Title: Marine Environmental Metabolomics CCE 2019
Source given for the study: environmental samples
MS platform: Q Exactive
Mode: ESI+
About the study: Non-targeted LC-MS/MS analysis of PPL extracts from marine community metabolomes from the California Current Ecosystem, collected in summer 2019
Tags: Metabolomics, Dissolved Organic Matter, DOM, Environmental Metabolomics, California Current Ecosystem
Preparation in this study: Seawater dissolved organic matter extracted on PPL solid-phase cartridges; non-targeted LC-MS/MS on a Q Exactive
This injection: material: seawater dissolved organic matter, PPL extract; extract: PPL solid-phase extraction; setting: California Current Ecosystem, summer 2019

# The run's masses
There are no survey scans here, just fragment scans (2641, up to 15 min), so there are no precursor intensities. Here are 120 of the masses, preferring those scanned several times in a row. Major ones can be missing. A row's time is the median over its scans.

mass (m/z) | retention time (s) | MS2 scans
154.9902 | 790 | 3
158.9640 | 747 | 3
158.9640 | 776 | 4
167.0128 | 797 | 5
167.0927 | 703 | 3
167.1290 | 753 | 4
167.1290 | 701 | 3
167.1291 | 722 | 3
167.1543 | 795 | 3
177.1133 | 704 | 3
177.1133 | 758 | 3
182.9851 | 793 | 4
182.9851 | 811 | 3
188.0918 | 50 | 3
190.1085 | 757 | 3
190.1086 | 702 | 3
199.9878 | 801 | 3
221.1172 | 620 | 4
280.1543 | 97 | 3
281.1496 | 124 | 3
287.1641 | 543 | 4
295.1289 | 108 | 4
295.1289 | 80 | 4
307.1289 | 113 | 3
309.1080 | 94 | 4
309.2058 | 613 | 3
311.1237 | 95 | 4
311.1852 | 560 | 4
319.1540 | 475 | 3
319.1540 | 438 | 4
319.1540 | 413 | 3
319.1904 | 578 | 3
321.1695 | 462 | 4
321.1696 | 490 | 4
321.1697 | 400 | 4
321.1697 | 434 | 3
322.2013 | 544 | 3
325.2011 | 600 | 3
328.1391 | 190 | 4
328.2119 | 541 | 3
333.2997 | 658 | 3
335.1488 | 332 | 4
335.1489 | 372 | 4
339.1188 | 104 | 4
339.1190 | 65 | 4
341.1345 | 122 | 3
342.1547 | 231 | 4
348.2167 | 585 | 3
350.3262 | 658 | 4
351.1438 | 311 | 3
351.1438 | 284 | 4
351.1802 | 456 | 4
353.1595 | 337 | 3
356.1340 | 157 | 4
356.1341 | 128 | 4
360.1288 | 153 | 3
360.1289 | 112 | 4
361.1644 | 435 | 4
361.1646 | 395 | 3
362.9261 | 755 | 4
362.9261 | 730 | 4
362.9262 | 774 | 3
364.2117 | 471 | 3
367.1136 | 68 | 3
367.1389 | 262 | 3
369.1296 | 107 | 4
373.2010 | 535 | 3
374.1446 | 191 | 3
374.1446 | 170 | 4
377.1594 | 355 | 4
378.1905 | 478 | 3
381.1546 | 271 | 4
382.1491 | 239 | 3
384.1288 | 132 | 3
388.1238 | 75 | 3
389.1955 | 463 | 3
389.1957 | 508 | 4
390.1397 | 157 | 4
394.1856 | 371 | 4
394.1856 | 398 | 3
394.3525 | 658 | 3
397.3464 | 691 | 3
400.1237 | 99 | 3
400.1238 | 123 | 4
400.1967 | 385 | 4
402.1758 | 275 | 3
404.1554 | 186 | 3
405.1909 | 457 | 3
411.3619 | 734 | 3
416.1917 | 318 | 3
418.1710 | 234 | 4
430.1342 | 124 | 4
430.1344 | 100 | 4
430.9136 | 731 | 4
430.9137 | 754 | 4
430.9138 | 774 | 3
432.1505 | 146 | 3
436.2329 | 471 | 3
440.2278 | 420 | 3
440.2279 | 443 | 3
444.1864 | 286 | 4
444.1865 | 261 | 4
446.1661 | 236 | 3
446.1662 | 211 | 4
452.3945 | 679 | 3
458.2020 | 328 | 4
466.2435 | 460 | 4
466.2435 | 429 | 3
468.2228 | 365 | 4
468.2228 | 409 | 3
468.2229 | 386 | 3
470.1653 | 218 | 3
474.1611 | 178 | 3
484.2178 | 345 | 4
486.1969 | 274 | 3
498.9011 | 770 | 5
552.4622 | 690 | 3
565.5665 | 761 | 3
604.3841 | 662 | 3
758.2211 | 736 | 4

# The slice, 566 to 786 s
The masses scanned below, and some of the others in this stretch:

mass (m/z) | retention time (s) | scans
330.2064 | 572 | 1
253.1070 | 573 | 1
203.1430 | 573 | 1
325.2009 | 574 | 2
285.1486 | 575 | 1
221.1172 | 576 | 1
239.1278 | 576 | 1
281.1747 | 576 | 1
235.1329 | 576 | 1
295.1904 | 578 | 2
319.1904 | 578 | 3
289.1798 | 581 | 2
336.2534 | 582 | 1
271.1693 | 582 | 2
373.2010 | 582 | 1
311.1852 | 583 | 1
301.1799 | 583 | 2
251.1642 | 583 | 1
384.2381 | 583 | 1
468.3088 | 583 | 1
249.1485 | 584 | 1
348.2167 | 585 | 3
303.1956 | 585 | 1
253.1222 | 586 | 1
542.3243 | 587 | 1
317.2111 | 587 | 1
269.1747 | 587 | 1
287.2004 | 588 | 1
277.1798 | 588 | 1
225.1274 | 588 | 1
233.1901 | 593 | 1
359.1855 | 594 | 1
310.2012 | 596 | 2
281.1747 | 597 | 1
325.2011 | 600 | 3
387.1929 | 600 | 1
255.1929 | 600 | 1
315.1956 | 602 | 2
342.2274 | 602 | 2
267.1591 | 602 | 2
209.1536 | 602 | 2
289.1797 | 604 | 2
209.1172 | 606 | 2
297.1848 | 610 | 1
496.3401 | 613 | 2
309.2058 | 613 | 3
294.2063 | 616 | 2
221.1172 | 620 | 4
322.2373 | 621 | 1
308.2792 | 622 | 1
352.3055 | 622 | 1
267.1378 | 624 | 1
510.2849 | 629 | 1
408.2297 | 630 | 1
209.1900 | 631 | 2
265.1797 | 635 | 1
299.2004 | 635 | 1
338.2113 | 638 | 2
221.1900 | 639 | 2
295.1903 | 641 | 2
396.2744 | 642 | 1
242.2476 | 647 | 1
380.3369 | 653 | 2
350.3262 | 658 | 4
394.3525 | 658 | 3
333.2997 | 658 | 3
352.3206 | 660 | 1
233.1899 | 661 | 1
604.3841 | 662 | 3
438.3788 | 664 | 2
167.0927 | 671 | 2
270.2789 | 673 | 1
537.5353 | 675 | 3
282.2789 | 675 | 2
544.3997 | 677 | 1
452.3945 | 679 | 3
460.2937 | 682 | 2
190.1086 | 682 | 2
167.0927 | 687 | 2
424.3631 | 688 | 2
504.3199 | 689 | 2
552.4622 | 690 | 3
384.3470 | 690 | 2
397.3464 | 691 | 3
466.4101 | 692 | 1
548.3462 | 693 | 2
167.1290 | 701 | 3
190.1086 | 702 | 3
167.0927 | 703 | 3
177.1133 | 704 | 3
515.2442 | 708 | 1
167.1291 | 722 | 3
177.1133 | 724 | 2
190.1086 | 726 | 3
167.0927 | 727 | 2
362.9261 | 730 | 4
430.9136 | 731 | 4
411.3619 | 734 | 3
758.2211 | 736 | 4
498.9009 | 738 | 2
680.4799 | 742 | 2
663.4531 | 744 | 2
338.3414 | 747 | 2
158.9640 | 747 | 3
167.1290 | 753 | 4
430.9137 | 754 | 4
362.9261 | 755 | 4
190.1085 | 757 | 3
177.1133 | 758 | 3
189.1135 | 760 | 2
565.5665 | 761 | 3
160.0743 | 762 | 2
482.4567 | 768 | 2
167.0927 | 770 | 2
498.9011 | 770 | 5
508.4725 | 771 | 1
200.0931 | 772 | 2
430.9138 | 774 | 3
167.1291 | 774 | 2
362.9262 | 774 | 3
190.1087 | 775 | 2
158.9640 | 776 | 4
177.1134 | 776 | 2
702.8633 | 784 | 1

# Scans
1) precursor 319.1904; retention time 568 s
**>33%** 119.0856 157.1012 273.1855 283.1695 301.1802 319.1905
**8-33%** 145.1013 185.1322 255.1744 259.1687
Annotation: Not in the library, but it fragments like parthenolide (C=C1C(=O)OC2C1CCC(C)=CCCC1(C)OC21) offset by +70.0419 = +C4H6O. Formula C19H26O4, [M+H]+. The link is tentative.
Annotated peaks:
119.0856 C9H11+
185.1322 C14H17+
255.1744 C18H23O+ loss of CH2O2 + H2O
273.1855 C18H25O2+ loss of CH2O2
283.1695 C19H23O2+ loss of 2 H2O
301.1802 C19H25O3+ loss of H2O
319.1905 C19H27O4+ (precursor)

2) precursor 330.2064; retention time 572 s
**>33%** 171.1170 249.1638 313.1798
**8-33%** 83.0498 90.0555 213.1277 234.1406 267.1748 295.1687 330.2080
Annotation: Likely formula C20H24O3 ([M+NH4]+, ion C20H28NO3+).
Annotated peaks:
83.0498 C5H7O+
171.1170 C13H15+
213.1277 C15H17O+
234.1406 C18H18+•
249.1638 C19H21+
267.1748 C19H23O+ loss of CH5NO2
313.1798 C20H25O3+ loss of NH3
330.2080 C20H28NO3+ (precursor)

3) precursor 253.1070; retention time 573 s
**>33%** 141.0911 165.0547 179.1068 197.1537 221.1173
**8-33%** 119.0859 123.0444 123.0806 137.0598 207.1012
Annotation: Likely formula C13H16O5 ([M+H]+, ion C13H17O5+).
Annotated peaks:
119.0859 C9H11+
123.0444 C7H7O2+
123.0806 C8H11O+
137.0598 C8H9O2+
141.0911 C8H13O2+
165.0547 C9H9O3+ loss of C4H8O2
179.1068 C11H15O2+ loss of C2H2O3

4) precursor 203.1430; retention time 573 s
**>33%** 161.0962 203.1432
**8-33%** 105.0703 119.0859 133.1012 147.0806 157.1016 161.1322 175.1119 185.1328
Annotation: Ion formula C14H19O+; adduct and structure open.
Annotated peaks:
105.0703 C8H9+ loss of C6H10O
119.0859 C9H11+ loss of C5H8O
133.1012 C10H13+ loss of C4H6O
147.0806 C10H11O+ loss of C4H8
161.0962 C11H13O+ loss of C3H6
161.1322 C12H17+ loss of C2H2O
175.1119 C12H15O+ loss of C2H4
185.1328 C14H17+ loss of H2O
203.1432 C14H19O+ (precursor)

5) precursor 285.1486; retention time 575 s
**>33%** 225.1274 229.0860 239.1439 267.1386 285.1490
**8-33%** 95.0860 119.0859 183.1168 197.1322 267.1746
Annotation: Ion formula C18H21O3+; adduct and structure open.
Annotated peaks:
95.0860 C7H11+
119.0859 C9H11+
183.1168 C14H15+
225.1274 C16H17O+ loss of C2H4O2
229.0860 C14H13O3+ loss of C4H8
239.1439 C17H19O+ loss of CH2O2
267.1386 C18H19O2+ loss of H2O
285.1490 C18H21O3+ (precursor)

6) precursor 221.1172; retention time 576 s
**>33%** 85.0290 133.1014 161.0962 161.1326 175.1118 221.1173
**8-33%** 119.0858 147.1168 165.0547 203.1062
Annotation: Ion formula C13H17O3+; adduct and structure open.
Annotated peaks:
85.0290 C4H5O2+
119.0858 C9H11+
133.1014 C10H13+ loss of C3H4O3
147.1168 C11H15+ loss of C2H2O3
161.0962 C11H13O+ loss of C2H4O2
165.0547 C9H9O3+ loss of C4H8
175.1118 C12H15O+ loss of CH2O2
221.1173 C13H17O3+ (precursor)

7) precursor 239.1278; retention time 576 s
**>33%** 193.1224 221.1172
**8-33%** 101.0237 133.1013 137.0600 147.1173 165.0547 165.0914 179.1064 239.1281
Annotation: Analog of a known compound (CC(C(=O)O)=C1CCC2(C)CCC(=O)C(C)C2C1=O); mass difference -26.0157, -C2H2. Ion C13H19O4+, neutral C13H18O4. Treat the relationship as a lead only.
Annotated peaks:
133.1013 C10H13+
147.1173 C11H15+ loss of C2H4O4
165.0914 C10H13O2+ loss of C3H6O2
179.1064 C11H15O2+ loss of C2H4O2
193.1224 C12H17O2+ loss of CH2O2
221.1172 C13H17O3+ loss of H2O
239.1281 C13H19O4+ (precursor)

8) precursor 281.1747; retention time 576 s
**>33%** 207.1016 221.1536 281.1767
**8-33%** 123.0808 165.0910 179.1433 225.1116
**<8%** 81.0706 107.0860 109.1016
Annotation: Likely formula C16H24O4 ([M+H]+, ion C16H25O4+).
Annotated peaks:
81.0706 C6H9+
107.0860 C8H11+
109.1016 C8H13+
123.0808 C8H11O+
165.0910 C10H13O2+
179.1433 C12H19O+
207.1016 C12H15O3+ loss of C4H10O
221.1536 C14H21O2+ loss of C2H4O2
281.1767 C16H25O4+ (precursor)

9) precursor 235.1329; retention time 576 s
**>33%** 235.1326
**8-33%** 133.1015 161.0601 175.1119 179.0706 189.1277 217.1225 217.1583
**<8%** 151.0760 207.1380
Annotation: Likely formula C14H18O3 ([M+H]+, ion C14H19O3+).
Annotated peaks:
133.1015 C10H13+
151.0760 C9H11O2+ loss of C5H8O
161.0601 C10H9O2+ loss of C4H10O
175.1119 C12H15O+ loss of C2H4O2
179.0706 C10H11O3+ loss of C4H8
189.1277 C13H17O+ loss of CH2O2
207.1380 C13H19O2+ loss of CO
217.1225 C14H17O2+ loss of H2O
235.1326 C14H19O3+ (precursor)

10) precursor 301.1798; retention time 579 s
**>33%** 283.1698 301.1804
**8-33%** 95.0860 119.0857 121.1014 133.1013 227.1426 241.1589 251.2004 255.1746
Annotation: Comes out with scan 1, and together they fit one molecule, C19H26O4, as [M+H]+ there and [M+H-H2O]+ here. So this ion is probably C19H25O3+.
Annotated peaks:
95.0860 C7H11+
119.0857 C9H11+
121.1014 C9H13+
133.1013 C10H13+
241.1589 C17H21O+ loss of C2H4O2
255.1746 C18H23O+ loss of CH2O2
283.1698 C19H23O2+ loss of H2O
301.1804 C19H25O3+ (precursor)

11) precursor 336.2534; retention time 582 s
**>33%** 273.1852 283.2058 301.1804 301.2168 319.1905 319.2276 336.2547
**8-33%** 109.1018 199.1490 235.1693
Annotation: Likely formula C20H30O3 ([M+NH4]+, ion C20H34NO3+).
Annotated peaks:
109.1018 C8H13+
235.1693 C15H23O2+
273.1852 C18H25O2+
283.2058 C20H27O+ loss of 2 H2O + NH3
301.2168 C20H29O2+ loss of H2O + NH3
319.2276 C20H31O3+ loss of NH3
336.2547 C20H34NO3+ (precursor)

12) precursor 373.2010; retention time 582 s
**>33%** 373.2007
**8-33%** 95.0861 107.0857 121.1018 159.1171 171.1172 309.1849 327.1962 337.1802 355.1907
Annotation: Ion formula C22H29O5+; adduct and structure open.
Annotated peaks:
95.0861 C7H11+
107.0857 C8H11+
121.1018 C9H13+
159.1171 C12H15+
171.1172 C13H15+
309.1849 C21H25O2+ loss of CH2O2 + H2O
327.1962 C21H27O3+ loss of CH2O2
337.1802 C22H25O3+ loss of 2 H2O
355.1907 C22H27O4+ loss of H2O
373.2007 C22H29O5+ (precursor)

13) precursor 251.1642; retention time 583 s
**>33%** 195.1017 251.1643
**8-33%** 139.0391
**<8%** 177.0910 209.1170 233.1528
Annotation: Ion formula C15H23O3+; adduct and structure open. Class: Benzene and substituted derivatives.
Annotated peaks:
139.0391 C7H7O3+
195.1017 C11H15O3+ loss of C4H8
209.1170 C12H17O3+ loss of C3H6
251.1643 C15H23O3+ (precursor)

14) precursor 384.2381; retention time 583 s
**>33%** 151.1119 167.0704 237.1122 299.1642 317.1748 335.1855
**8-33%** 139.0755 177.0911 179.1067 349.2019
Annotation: Likely formula C20H30O6 ([M+NH4]+, ion C20H34NO6+).
Annotated peaks:
139.0755 C8H11O2+
151.1119 C10H15O+
167.0704 C9H11O3+
177.0911 C11H13O2+
179.1067 C11H15O2+
237.1122 C13H17O4+
299.1642 C19H23O3+
317.1748 C19H25O4+
335.1855 C19H27O5+
349.2019 C20H29O5+ loss of H2O + NH3

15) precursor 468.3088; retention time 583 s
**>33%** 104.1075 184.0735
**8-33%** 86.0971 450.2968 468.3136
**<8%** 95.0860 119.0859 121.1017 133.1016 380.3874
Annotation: Level 3: LPC 14:0 | C22H46NO7P | [M+H]+.
Annotated peaks:
86.0971 C5H12N+
95.0860 C7H11+
104.1075 C5H14NO+
119.0859 C9H11+
121.1017 C9H13+
133.1016 C10H13+
184.0735 C5H15NO4P+
468.3136 C22H47NO7P+ (precursor)

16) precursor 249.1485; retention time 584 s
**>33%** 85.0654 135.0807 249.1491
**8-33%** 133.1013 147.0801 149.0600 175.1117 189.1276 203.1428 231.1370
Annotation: Ion formula C15H21O3+; adduct and structure open.
Annotated peaks:
85.0654 C5H9O+
133.1013 C10H13+
135.0807 C9H11O+
147.0801 C10H11O+
149.0600 C9H9O2+
175.1117 C12H15O+ loss of C3H6O2
189.1276 C13H17O+ loss of C2H4O2
203.1428 C14H19O+ loss of CH2O2
249.1491 C15H21O3+ (precursor)

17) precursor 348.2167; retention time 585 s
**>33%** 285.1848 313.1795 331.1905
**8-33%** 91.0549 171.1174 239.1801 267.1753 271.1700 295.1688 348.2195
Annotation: Likely formula C20H26O4 ([M+NH4]+, ion C20H30NO4+).
Annotated peaks:
91.0549 C7H7+
171.1174 C13H15+
239.1801 C18H23+
267.1753 C19H23O+
271.1700 C18H23O2+ loss of C2H7NO2
331.1905 C20H27O4+ loss of NH3
348.2195 C20H30NO4+ (precursor)

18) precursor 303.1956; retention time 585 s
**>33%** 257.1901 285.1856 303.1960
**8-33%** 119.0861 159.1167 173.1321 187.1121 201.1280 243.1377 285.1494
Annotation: Ion formula C19H27O3+; adduct and structure open.
Annotated peaks:
119.0861 C9H11+
159.1167 C12H15+
173.1321 C13H17+
187.1121 C13H15O+
201.1280 C14H17O+
257.1901 C18H25O+ loss of CH2O2
285.1856 C19H25O2+ loss of H2O
303.1960 C19H27O3+ (precursor)

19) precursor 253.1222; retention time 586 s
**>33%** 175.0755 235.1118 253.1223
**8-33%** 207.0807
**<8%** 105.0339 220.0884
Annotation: Ion formula C17H17O2+; adduct and structure open.
Annotated peaks:
105.0339 C7H5O+
175.0755 C11H11O2+ loss of C6H6
207.0807 C15H11O+ loss of C2H6O
235.1118 C17H15O+ loss of H2O
253.1223 C17H17O2+ (precursor)

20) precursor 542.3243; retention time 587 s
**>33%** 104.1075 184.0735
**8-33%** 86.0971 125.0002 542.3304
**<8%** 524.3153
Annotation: lysophosphatidylcholine; LPC 20:5; C28H48NO7P; [M+H]+.
Annotated peaks:
86.0971 C5H12N+
104.1075 C5H14NO+
125.0002 C2H6O4P+
184.0735 C5H15NO4P+
524.3153 C28H47NO6P+ loss of H2O
542.3304 C28H49NO7P+ (precursor)

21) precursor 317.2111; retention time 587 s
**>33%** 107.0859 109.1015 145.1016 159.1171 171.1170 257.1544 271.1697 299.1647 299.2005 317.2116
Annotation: Ion formula C20H29O3+; adduct and structure open.
Annotated peaks:
107.0859 C8H11+
109.1015 C8H13+
159.1171 C12H15+
171.1170 C13H15+
257.1544 C17H21O2+ loss of C3H8O
271.1697 C18H23O2+ loss of C2H6O
299.2005 C20H27O2+ loss of H2O
317.2116 C20H29O3+ (precursor)

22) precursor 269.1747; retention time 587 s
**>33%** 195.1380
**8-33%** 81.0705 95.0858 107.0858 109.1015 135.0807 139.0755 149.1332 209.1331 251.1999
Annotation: Ion formula C15H25O4+; adduct and structure open.
Annotated peaks:
81.0705 C6H9+
95.0858 C7H11+
107.0858 C8H11+
109.1015 C8H13+
135.0807 C9H11O+
139.0755 C8H11O2+
149.1332 C11H17+
195.1380 C12H19O2+ loss of C3H6O2

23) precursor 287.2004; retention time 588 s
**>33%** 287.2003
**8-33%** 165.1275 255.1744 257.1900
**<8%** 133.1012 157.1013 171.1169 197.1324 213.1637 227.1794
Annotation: Ion formula C19H27O2+; adduct and structure open.
Annotated peaks:
133.1012 C10H13+
165.1275 C11H17O+
171.1169 C13H15+
197.1324 C15H17+ loss of C4H10O2
213.1637 C16H21+ loss of C3H6O2
227.1794 C17H23+ loss of C2H4O2
255.1744 C18H23O+ loss of CH4O
257.1900 C18H25O+ loss of CH2O
287.2003 C19H27O2+ (precursor)

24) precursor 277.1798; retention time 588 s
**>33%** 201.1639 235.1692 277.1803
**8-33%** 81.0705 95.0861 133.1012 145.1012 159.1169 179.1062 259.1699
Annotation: Ion formula C17H25O3+; adduct and structure open.
Annotated peaks:
81.0705 C6H9+
95.0861 C7H11+
133.1012 C10H13+
159.1169 C12H15+
201.1639 C15H21+ loss of C2H4O3
235.1692 C15H23O2+ loss of C2H2O
259.1699 C17H23O2+ loss of H2O
277.1803 C17H25O3+ (precursor)

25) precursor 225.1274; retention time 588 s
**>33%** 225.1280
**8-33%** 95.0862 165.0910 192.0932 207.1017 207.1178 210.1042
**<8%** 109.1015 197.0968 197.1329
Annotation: Ion formula C16H17O+; adduct and structure open.
Annotated peaks:
95.0862 C7H11+
109.1015 C8H13+
192.0932 C15H12+•
197.0968 C14H13O+ loss of C2H4
197.1329 C15H17+ loss of CO
207.1178 C16H15+ loss of H2O
210.1042 C15H14O+•
225.1280 C16H17O+ (precursor)

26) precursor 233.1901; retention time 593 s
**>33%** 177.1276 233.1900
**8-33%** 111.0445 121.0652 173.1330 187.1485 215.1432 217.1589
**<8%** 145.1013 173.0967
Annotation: Ion formula C16H25O+; adduct and structure open.
Annotated peaks:
121.0652 C8H9O+
173.1330 C13H17+ loss of C3H8O
177.1276 C12H17O+ loss of C4H8
187.1485 C14H19+ loss of C2H6O
217.1589 C15H21O+ loss of CH4
233.1900 C16H25O+ (precursor)

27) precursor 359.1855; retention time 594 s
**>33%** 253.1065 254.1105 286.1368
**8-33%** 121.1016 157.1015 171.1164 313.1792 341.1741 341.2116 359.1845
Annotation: Ion formula C21H27O5+; adduct and structure open.
Annotated peaks:
121.1016 C9H13+
254.1105 C20H14+•
286.1368 C21H18O+•
359.1845 C21H27O5+ (precursor)

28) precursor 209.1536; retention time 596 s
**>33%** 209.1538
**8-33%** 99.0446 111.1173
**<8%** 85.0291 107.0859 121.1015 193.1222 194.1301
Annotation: Ion formula C13H21O2+; adduct and structure open.
Annotated peaks:
85.0291 C4H5O2+
99.0446 C5H7O2+
111.1173 C8H15+ loss of C5H6O2
193.1222 C12H17O2+ loss of CH4
209.1538 C13H21O2+ (precursor)

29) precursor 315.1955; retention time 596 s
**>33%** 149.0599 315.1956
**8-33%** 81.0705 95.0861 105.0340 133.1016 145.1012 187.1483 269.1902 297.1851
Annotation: Formula only (level 4): ion C20H27O3+; adduct uncertain.
Annotated peaks:
81.0705 C6H9+
95.0861 C7H11+
105.0340 C7H5O+
133.1016 C10H13+
149.0599 C9H9O2+
187.1483 C14H19+
269.1902 C19H25O+ loss of CH2O2
297.1851 C20H25O2+ loss of H2O
315.1956 C20H27O3+ (precursor)

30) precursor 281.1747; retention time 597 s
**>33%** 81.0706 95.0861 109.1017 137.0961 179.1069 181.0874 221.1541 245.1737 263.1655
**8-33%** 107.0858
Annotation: Ion formula C16H25O4+; adduct and structure open.
Annotated peaks:
81.0706 C6H9+
95.0861 C7H11+
107.0858 C8H11+
109.1017 C8H13+
137.0961 C9H13O+
179.1069 C11H15O2+
181.0874 C10H13O3+
221.1541 C14H21O2+ loss of C2H4O2
263.1655 C16H23O3+ loss of H2O

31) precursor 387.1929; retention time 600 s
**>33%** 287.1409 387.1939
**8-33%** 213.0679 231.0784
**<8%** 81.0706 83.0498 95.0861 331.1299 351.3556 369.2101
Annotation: Fragments with one fitting formula: 95.0861 C7H11+, 83.0498 C5H7O+, 81.0706 C6H9+. Ranked ion formulas (unconfirmed): C24H28NaO3+ 0.11. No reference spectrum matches.

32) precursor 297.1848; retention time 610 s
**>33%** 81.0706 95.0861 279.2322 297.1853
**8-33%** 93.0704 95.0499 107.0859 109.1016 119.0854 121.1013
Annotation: Fragments with one fitting formula: 121.1013 C9H13+, 119.0854 C9H11+, 109.1016 C8H13+, 107.0859 C8H11+, 95.0861 C7H11+, 95.0499 C6H7O+, 93.0704 C7H9+, 81.0706 C6H9+. Formula: undetermined. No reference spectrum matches.

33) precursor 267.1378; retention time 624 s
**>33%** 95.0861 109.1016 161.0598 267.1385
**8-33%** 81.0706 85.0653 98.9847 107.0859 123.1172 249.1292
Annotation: Tentative composition C18H19O2+.
Annotated peaks:
81.0706 C6H9+
85.0653 C5H9O+
95.0861 C7H11+
107.0859 C8H11+
109.1016 C8H13+
161.0598 C10H9O2+
249.1292 C18H17O+ loss of H2O
267.1385 C18H19O2+ (precursor)

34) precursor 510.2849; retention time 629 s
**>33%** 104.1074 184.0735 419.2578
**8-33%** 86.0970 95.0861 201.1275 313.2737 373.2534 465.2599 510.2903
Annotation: Fragments with one fitting formula: 104.1074 C5H14NO+, 95.0861 C7H11+, 86.0970 C5H12N+. Commonly read as 104.1074 (choline), though other structures fit. Formula: undetermined. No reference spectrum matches.

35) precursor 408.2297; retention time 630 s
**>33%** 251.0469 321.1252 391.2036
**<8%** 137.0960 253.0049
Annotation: Likely formula C22H31O4P ([M+NH4]+, ion C22H35NO4P+). Class: Organic phosphoric acids and derivatives.
Annotated peaks:
251.0469 C12H12O4P+
321.1252 C17H22O4P+ loss of C5H13N
391.2036 C22H32O4P+ loss of NH3

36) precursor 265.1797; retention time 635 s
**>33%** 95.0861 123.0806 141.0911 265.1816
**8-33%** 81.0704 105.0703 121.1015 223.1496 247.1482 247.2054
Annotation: Tentative composition C16H25O3+.
Annotated peaks:
81.0704 C6H9+
95.0861 C7H11+
105.0703 C8H9+
121.1015 C9H13+
123.0806 C8H11O+
141.0911 C8H13O2+
265.1816 C16H25O3+ (precursor)

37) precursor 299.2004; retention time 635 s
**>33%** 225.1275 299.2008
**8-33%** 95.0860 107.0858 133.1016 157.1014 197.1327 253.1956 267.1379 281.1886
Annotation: Ion formula C20H27O2+; adduct and structure open.
Annotated peaks:
95.0860 C7H11+
107.0858 C8H11+
133.1016 C10H13+
197.1327 C15H17+
225.1275 C16H17O+ loss of C4H10O
253.1956 C19H25+ loss of CH2O2
299.2008 C20H27O2+ (precursor)

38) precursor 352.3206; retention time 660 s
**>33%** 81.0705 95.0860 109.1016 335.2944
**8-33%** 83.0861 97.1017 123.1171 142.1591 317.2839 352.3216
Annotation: Ion formula C22H42NO2+; adduct and structure open.
Annotated peaks:
81.0705 C6H9+
83.0861 C6H11+
95.0860 C7H11+
97.1017 C7H13+
109.1016 C8H13+
123.1171 C9H15+
317.2839 C22H37O+ loss of H2O + NH3
335.2944 C22H39O2+ loss of NH3
352.3216 C22H42NO2+ (precursor)

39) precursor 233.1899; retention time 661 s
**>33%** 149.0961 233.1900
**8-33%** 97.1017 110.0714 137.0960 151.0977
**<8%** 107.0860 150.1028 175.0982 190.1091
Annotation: Ion formula C16H25O+; adduct and structure open.
Annotated peaks:
97.1017 C7H13+
107.0860 C8H11+
137.0960 C9H13O+ loss of C7H12
149.0961 C10H13O+ loss of C6H12
233.1900 C16H25O+ (precursor)

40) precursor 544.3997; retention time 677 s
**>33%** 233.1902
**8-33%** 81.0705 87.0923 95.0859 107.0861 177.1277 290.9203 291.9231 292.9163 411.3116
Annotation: Tentative composition C33H54NO5+.
Annotated peaks:
81.0705 C6H9+
95.0859 C7H11+
107.0861 C8H11+
177.1277 C12H17O+
233.1902 C16H25O+
411.3116 C24H43O5+

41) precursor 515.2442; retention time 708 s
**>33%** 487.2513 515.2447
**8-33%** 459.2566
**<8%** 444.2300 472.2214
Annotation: Likely formula C33H30N4O2 ([M+H]+, ion C33H31N4O2+).
Annotated peaks:
459.2566 C31H31N4+ loss of C2O2
487.2513 C32H31N4O+ loss of CO
515.2447 C33H31N4O2+ (precursor)

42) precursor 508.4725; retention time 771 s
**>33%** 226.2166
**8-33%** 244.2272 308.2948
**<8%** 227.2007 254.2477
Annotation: Likely the lipid Cer 32:2;O2 (C32H61NO3, [M+H]+).
Annotated peaks:
226.2166 C14H28NO+
244.2272 C14H30NO2+
308.2948 C20H38NO+

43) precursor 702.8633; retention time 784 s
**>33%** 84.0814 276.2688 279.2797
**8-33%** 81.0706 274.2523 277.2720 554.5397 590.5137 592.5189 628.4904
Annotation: Fragments with one fitting formula: 84.0814 C5H10N+, 81.0706 C6H9+. Commonly read as 84.0814 (lysine or pipecolate immonium), though other structures fit. Formula: undetermined. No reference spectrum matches.

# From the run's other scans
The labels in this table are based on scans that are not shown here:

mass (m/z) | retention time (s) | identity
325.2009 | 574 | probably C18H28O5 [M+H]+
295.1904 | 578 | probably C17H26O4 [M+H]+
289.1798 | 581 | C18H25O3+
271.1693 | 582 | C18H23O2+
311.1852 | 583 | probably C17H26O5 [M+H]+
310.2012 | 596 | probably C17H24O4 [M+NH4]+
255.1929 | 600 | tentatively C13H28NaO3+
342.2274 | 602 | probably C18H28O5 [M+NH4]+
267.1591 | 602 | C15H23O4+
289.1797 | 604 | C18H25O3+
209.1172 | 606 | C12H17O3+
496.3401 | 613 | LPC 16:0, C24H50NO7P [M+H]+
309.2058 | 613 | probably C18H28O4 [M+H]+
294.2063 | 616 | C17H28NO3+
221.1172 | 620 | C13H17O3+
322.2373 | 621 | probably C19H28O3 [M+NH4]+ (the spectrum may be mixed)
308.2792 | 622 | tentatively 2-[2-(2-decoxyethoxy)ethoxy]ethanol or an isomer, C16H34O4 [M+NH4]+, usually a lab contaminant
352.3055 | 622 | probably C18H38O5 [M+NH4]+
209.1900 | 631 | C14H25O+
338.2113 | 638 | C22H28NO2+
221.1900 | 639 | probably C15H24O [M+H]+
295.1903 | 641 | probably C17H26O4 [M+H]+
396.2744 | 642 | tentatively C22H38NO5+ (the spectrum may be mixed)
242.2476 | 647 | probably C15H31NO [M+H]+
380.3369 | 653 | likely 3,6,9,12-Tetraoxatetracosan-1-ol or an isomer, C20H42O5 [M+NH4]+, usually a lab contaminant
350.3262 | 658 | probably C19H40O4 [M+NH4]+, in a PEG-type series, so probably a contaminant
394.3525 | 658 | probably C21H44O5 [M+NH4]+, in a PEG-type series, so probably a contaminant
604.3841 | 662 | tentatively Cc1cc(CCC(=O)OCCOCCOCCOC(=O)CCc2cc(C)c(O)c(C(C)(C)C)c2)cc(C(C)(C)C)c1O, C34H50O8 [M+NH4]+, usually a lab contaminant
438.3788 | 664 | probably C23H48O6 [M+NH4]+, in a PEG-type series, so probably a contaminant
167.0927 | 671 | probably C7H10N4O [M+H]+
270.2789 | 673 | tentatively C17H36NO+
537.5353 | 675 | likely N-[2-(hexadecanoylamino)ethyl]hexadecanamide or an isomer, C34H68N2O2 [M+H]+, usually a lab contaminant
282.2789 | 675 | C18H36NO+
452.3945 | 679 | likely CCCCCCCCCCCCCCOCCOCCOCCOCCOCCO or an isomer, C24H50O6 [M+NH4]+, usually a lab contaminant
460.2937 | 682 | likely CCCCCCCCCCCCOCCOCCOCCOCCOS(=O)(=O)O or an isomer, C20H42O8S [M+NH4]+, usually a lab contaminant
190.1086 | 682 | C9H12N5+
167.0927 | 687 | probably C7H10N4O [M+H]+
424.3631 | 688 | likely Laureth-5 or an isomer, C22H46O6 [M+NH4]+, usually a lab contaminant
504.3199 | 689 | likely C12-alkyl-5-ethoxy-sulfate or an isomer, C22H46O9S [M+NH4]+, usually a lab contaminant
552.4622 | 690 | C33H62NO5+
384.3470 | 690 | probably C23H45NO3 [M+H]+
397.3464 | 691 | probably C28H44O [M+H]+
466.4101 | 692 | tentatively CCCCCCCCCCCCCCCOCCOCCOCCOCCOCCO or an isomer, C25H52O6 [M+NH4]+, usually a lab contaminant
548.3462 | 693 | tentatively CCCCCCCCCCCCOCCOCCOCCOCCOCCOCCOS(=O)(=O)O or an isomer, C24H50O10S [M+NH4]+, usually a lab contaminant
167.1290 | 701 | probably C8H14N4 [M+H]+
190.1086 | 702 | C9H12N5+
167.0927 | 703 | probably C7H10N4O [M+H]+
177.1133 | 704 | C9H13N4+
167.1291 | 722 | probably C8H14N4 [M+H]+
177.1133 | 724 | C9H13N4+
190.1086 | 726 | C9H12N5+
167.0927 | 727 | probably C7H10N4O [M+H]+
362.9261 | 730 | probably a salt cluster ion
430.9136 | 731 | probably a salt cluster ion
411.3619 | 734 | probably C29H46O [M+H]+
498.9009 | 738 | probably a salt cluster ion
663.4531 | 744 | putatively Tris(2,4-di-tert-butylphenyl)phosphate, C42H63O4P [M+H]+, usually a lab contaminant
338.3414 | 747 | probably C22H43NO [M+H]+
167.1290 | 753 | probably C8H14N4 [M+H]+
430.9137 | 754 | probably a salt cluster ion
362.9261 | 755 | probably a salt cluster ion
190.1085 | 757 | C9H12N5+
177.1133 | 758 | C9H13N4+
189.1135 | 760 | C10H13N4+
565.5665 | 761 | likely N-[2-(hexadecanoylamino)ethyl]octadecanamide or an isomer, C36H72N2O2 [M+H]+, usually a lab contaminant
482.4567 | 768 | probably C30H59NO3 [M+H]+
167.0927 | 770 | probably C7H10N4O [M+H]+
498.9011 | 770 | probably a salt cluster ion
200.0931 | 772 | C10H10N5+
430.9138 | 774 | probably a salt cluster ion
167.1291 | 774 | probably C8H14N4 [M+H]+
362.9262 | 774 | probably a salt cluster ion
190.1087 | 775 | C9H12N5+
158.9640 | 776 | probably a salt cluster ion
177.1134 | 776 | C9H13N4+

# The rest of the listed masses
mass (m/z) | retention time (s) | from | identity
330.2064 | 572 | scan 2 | probably C20H24O3 [M+NH4]+
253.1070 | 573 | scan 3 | probably C13H16O5 [M+H]+
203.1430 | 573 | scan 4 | C14H19O+
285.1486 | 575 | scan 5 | C18H21O3+
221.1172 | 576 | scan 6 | C13H17O3+
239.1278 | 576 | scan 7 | C13H19O4+
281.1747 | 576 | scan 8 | probably C16H24O4 [M+H]+
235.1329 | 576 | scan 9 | probably C14H18O3 [M+H]+
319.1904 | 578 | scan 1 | probably C19H26O4 [M+H]+
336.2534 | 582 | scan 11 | probably C20H30O3 [M+NH4]+
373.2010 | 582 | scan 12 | C22H29O5+
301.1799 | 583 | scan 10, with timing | probably [M+H-H2O]+ of the molecule that gives 319.1904 (C19H26O4)
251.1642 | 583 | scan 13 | C15H23O3+
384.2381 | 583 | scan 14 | probably C20H30O6 [M+NH4]+
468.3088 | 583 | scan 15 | LPC 14:0, C22H46NO7P [M+H]+
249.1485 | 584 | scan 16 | C15H21O3+
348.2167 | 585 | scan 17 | probably C20H26O4 [M+NH4]+
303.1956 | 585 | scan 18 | C19H27O3+
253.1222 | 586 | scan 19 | C17H17O2+
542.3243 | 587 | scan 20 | LPC 20:5, C28H48NO7P [M+H]+
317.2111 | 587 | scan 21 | C20H29O3+
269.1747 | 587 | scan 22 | C15H25O4+
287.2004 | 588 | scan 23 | C19H27O2+
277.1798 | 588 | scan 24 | C17H25O3+
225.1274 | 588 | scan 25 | C16H17O+
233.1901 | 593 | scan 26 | C16H25O+
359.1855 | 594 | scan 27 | C21H27O5+
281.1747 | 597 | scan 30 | C16H25O4+
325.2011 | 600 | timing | probably [M+H]+ of the molecule that gives 342.2274 (C18H28O5)
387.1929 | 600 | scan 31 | unknown
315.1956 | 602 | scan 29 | C20H27O3+
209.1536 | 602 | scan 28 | C13H21O2+
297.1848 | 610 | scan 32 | unknown
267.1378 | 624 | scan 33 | tentatively C18H19O2+
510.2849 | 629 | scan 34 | unknown
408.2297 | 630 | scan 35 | probably C22H31O4P [M+NH4]+
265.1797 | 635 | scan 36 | tentatively C16H25O3+
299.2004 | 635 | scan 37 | C20H27O2+
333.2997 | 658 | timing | probably [M+H]+ of the molecule that gives 350.3262 (C19H40O4), in a PEG-type series, so probably a contaminant
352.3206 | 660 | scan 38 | C22H42NO2+
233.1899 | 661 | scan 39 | C16H25O+
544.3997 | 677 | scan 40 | tentatively C33H54NO5+
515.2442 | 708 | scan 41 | probably C33H30N4O2 [M+H]+
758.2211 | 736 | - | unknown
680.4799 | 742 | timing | probably [M+NH4]+ of the molecule that gives 663.4531 (putatively Tris(2,4-di-tert-butylphenyl)phosphate), usually a lab contaminant
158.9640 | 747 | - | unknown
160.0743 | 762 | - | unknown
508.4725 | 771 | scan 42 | likely Cer 32:2;O2, C32H61NO3 [M+H]+
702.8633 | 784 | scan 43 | unknown

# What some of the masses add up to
- At 578 s, 2 masses probably come from one molecule, C19H26O4: 319.1904 [M+H]+ and 301.1799 [M+H-H2O]+.
- At 602 s, 2 masses probably come from one molecule, C18H28O5: 342.2274 [M+NH4]+ and 325.2011 [M+H]+.
- At 658 s, 2 masses probably come from one molecule, C19H40O4, in a PEG-type series, so probably a contaminant: 350.3262 [M+NH4]+ and 333.2997 [M+H]+.
- At 744 s, 2 masses probably come from one molecule, putatively Tris(2,4-di-tert-butylphenyl)phosphate (C42H63O4P), usually a lab contaminant: 663.4531 [M+H]+ and 680.4799 [M+NH4]+.